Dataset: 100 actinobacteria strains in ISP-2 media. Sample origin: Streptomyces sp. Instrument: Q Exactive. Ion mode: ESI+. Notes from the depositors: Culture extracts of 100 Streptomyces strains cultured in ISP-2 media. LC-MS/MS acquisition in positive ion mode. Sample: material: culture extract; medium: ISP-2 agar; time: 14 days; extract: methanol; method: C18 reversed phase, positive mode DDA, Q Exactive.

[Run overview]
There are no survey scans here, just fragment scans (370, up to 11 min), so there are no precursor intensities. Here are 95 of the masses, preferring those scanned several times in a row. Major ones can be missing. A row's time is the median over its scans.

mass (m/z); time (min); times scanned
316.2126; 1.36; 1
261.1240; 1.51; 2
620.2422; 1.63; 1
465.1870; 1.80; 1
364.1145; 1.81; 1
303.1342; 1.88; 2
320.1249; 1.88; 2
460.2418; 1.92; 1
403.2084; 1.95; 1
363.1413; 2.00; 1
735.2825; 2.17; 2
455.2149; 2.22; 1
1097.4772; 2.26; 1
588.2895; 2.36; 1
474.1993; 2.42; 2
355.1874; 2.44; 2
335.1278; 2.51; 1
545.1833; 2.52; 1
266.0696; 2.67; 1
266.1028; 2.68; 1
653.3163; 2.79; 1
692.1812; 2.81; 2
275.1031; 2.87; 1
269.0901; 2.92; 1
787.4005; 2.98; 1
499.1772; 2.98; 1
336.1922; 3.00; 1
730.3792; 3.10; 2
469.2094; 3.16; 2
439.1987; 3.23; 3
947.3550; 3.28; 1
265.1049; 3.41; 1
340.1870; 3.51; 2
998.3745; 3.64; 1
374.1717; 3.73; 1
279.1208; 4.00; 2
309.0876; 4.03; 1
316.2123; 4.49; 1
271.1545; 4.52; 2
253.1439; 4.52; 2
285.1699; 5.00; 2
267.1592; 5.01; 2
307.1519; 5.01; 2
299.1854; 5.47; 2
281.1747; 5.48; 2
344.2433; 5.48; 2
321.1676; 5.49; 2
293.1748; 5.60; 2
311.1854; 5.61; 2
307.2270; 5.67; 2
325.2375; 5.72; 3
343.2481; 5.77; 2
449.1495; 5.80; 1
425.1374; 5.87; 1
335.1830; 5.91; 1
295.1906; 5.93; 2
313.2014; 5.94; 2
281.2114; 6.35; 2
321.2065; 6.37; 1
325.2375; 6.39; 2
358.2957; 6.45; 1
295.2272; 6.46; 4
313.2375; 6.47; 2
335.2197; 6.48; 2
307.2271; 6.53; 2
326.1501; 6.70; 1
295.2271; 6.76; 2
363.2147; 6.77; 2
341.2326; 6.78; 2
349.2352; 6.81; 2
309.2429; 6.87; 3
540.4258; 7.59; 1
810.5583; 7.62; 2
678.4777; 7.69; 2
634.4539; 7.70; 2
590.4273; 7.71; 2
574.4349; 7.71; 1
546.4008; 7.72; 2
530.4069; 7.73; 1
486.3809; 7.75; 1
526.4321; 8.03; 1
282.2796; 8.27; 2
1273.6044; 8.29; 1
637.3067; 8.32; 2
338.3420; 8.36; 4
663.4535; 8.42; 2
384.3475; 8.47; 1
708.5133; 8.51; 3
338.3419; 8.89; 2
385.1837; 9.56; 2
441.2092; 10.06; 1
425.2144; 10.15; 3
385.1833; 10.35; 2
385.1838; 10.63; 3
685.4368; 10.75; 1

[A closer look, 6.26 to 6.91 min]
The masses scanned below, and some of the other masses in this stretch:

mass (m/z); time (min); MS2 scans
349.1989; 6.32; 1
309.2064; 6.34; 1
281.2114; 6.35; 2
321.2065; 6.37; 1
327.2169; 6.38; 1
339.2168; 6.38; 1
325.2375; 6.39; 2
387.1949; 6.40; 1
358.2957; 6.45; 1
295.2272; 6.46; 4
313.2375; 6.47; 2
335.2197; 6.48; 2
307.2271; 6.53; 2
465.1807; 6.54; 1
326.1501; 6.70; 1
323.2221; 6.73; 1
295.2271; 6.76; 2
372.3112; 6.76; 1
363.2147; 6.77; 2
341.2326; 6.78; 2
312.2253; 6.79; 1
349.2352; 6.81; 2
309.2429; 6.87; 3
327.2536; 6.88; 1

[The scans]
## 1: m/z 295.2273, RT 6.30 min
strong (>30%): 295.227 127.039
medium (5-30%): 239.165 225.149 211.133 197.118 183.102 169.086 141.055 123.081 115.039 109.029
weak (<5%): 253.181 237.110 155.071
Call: Precursor loses C4H8 to 239.165. Peaks explained: 225.149 C13H21O3+, 211.133 C12H19O3+, 197.118 C11H17O3+, 127.039 C6H7O3+. C18H31O3+; most likely C18H30O3 as [M+H]+. No structure assigned.

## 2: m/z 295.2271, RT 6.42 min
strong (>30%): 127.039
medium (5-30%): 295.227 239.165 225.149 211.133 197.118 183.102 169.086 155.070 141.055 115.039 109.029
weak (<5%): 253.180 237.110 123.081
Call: Assigned product ions: 211.133 C12H19O3+, 127.039 C6H7O3+. C18H31O3+; most likely C18H30O3 as [M+H]+. No structure assigned.

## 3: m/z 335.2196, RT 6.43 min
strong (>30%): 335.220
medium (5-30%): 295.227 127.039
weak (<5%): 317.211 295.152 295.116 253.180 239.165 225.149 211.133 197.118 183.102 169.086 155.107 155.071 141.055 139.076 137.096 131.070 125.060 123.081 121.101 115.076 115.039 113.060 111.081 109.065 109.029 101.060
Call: Fragments: 295.227 C18H31O3+, 169.086 C9H13O3+, 127.039 C6H7O3+, 123.081 C8H11O+. C18H32NaO4+; most likely C18H32O4 as [M+Na]+. No structure assigned.

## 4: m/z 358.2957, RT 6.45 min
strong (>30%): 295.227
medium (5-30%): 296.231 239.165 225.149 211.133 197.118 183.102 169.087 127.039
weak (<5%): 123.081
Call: Tentative composition C20H40NO4+.
Structure candidates for C20H36O4 [M+NH4]+, most likely first:
- diethyl (E)-hexadec-6-enedioate, CCOC(=O)CCCCC=CCCCCCCCCC(=O)OCC (0.14)
- dimethyl (E)-octadec-9-enedioate, COC(=O)CCCCCCCC=CCCCCCCCC(=O)OC (0.03)
- something else (0.83)

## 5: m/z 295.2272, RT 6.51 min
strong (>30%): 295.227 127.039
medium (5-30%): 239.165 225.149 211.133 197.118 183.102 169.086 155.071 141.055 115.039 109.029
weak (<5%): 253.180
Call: Comes out with scan 3, and together they fit one molecule, C18H32O4, as [M+Na]+ there and [M+H-H2O]+ here. The ion is then C18H31O3+.

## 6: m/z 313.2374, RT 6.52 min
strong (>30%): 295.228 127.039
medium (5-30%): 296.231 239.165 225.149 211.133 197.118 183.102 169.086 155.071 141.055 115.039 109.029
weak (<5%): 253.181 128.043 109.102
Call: Elutes with scan 3, and the two masses fit one molecule, C18H32O4, as [M+Na]+ there and [M+H]+ here. So this ion is probably C18H33O4+.

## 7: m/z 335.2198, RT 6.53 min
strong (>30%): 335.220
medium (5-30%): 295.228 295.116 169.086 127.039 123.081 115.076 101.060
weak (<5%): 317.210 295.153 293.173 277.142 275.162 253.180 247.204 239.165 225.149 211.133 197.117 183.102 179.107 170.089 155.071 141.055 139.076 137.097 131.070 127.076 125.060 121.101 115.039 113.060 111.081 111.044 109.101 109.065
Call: Precursor loses H2O to 317.210. Assigned ions: 295.228 C18H31O3+, 127.039 C6H7O3+, 115.076 C6H11O2+. C18H32NaO4+; most likely C18H32O4 as [M+Na]+. No structure assigned.

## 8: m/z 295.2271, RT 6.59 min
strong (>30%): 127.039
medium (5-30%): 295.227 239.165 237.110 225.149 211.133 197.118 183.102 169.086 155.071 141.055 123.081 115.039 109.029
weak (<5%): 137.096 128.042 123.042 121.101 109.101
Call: Elutes with scan 3, and the two masses fit one molecule, C18H32O4, as [M+Na]+ there and [M+H-H2O]+ here. So this ion is probably C18H31O3+.

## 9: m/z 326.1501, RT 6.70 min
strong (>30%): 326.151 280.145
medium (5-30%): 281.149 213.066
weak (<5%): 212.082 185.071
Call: C18H20N3O3+; most likely C18H19N3O3 as [M+H]+. No structure assigned.
Structure candidates for C18H19N3O3 [M+H]+, most likely first:
- CCC(C)C(NC(=O)c1cc2c(cn1)[nH]c1ccccc12)C(=O)O (0.05)
- CC(C)CC(NC(=O)c1nccc2c1[nH]c1ccccc12)C(=O)O (in silico) (0.04)
- CC(C)CC(NC(=O)c1cc2c(cn1)[nH]c1ccccc12)C(=O)O (0.03)
- something else (0.88)

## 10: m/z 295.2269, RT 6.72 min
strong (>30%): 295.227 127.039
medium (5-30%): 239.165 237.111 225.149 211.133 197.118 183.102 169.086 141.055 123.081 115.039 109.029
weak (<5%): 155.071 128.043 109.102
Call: C18H31O3+; most likely C18H30O3 as [M+H]+. No structure assigned.

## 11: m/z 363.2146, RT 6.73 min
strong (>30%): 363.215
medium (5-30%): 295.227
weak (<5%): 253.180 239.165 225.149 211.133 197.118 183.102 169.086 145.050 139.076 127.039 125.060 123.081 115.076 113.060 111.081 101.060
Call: Composition C19H32NaO5+; not identified further. This ion alone may not settle the call.

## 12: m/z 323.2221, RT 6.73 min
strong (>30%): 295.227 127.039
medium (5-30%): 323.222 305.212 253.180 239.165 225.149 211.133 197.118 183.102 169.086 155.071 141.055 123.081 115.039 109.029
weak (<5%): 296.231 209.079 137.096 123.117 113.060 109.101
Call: Fragment formulas: 295.227 C18H31O3+, 127.039 C6H7O3+. C19H31O4+; most likely C19H30O4 as [M+H]+. No structure assigned.

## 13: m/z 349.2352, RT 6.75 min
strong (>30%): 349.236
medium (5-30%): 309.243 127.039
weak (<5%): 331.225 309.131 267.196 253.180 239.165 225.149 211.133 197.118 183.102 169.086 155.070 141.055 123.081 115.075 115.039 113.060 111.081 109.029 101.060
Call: Precursor loses H2O to 331.225. By mass alone: 155.070 C8H11O3+, 127.039 C6H7O3+, 115.039 C5H7O3+, 113.060 C6H9O2+, 109.029 C6H5O2+. Formula candidates: C19H34NaO4+, score 0.33.

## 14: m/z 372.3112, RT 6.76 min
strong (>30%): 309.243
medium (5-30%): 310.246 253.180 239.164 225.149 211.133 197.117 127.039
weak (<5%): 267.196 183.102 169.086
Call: By mass alone: 127.039 C6H7O3+. Formula candidates: C21H42NO4+, score 0.22.

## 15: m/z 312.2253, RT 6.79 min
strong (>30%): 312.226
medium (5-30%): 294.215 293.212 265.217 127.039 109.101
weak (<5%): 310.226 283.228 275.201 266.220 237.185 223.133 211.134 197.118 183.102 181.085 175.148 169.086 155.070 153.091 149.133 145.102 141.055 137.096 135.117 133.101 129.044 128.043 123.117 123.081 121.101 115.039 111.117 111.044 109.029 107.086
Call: Precursor loses H2O to 294.215. By mass alone: 111.117 C8H15+, 111.044 C6H7O2+, 109.101 C8H13+, 109.029 C6H5O2+, 107.086 C8H11+.

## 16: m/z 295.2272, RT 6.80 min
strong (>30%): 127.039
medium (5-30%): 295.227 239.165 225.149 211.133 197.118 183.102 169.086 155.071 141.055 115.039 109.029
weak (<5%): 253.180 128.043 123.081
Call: Assigned product ions: 211.133 C12H19O3+, 183.102 C10H15O3+, 127.039 C6H7O3+, 115.039 C5H7O3+. C18H31O3+; most likely C18H30O3 as [M+H]+. No structure assigned.

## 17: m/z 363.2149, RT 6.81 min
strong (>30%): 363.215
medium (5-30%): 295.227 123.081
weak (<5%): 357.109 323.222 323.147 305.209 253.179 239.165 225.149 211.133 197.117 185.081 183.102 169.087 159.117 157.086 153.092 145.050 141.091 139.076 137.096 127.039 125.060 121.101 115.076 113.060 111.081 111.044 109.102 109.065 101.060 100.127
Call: Tentative composition C19H32NaO5+. This ion alone may not settle the call.

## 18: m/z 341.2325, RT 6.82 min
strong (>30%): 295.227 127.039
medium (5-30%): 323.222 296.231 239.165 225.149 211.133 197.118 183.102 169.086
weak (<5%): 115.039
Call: Peaks explained: 295.227 C18H31O3+, 211.133 C12H19O3+, 197.118 C11H17O3+, 127.039 C6H7O3+. C19H33O5+; most likely C19H32O5 as [M+H]+. No structure assigned.

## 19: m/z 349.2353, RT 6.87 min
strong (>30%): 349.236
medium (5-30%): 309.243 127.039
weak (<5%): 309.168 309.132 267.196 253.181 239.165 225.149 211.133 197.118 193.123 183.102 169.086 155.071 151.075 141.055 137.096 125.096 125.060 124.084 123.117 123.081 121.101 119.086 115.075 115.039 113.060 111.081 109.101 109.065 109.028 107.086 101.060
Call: Tentative composition C19H34NaO4+. This ion alone may not settle the call.

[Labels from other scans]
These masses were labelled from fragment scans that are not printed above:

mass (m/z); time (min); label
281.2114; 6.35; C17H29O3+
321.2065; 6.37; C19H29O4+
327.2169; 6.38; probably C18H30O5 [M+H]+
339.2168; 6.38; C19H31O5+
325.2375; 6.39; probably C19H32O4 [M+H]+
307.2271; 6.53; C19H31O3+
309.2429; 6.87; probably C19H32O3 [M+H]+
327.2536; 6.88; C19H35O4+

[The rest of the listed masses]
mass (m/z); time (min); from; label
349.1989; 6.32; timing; probably [M+Na]+ of the molecule that gives 327.2169 (C18H30O5)
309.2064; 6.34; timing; probably [M+H-H2O]+ of the molecule that gives 327.2169 (C18H30O5)
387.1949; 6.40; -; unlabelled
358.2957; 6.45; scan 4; tentatively C20H40NO4+
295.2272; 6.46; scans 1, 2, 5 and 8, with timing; probably [M+H-H2O]+ of the molecule that gives 313.2375 (C18H32O4)
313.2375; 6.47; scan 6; probably C18H32O4 [M+H]+
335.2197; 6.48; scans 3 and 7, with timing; probably [M+Na]+ of the molecule that gives 313.2375 (C18H32O4)
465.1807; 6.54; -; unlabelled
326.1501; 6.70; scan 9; probably C18H19N3O3 [M+H]+
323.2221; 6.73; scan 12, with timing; probably [M+H-H2O]+ of the molecule that gives 341.2326 (C19H32O5)
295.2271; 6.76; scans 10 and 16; probably C18H30O3 [M+H]+
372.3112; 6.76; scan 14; unlabelled
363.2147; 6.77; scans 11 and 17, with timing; probably [M+Na]+ of the molecule that gives 341.2326 (C19H32O5)
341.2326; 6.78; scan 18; probably C19H32O5 [M+H]+
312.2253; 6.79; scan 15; unlabelled
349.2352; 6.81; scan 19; tentatively C19H34NaO4+

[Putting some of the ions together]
- At 6.38 min, 3 masses probably come from one molecule, C18H30O5: 327.2169 [M+H]+, 349.1989 [M+Na]+ and 309.2064 [M+H-H2O]+.
- At 6.47 min, 3 masses probably come from one molecule, C18H32O4: 313.2375 [M+H]+, 335.2197 [M+Na]+ and 295.2272 [M+H-H2O]+.
- At 6.78 min, 3 masses probably come from one molecule, C19H32O5: 341.2326 [M+H]+, 363.2147 [M+Na]+ and 323.2221 [M+H-H2O]+.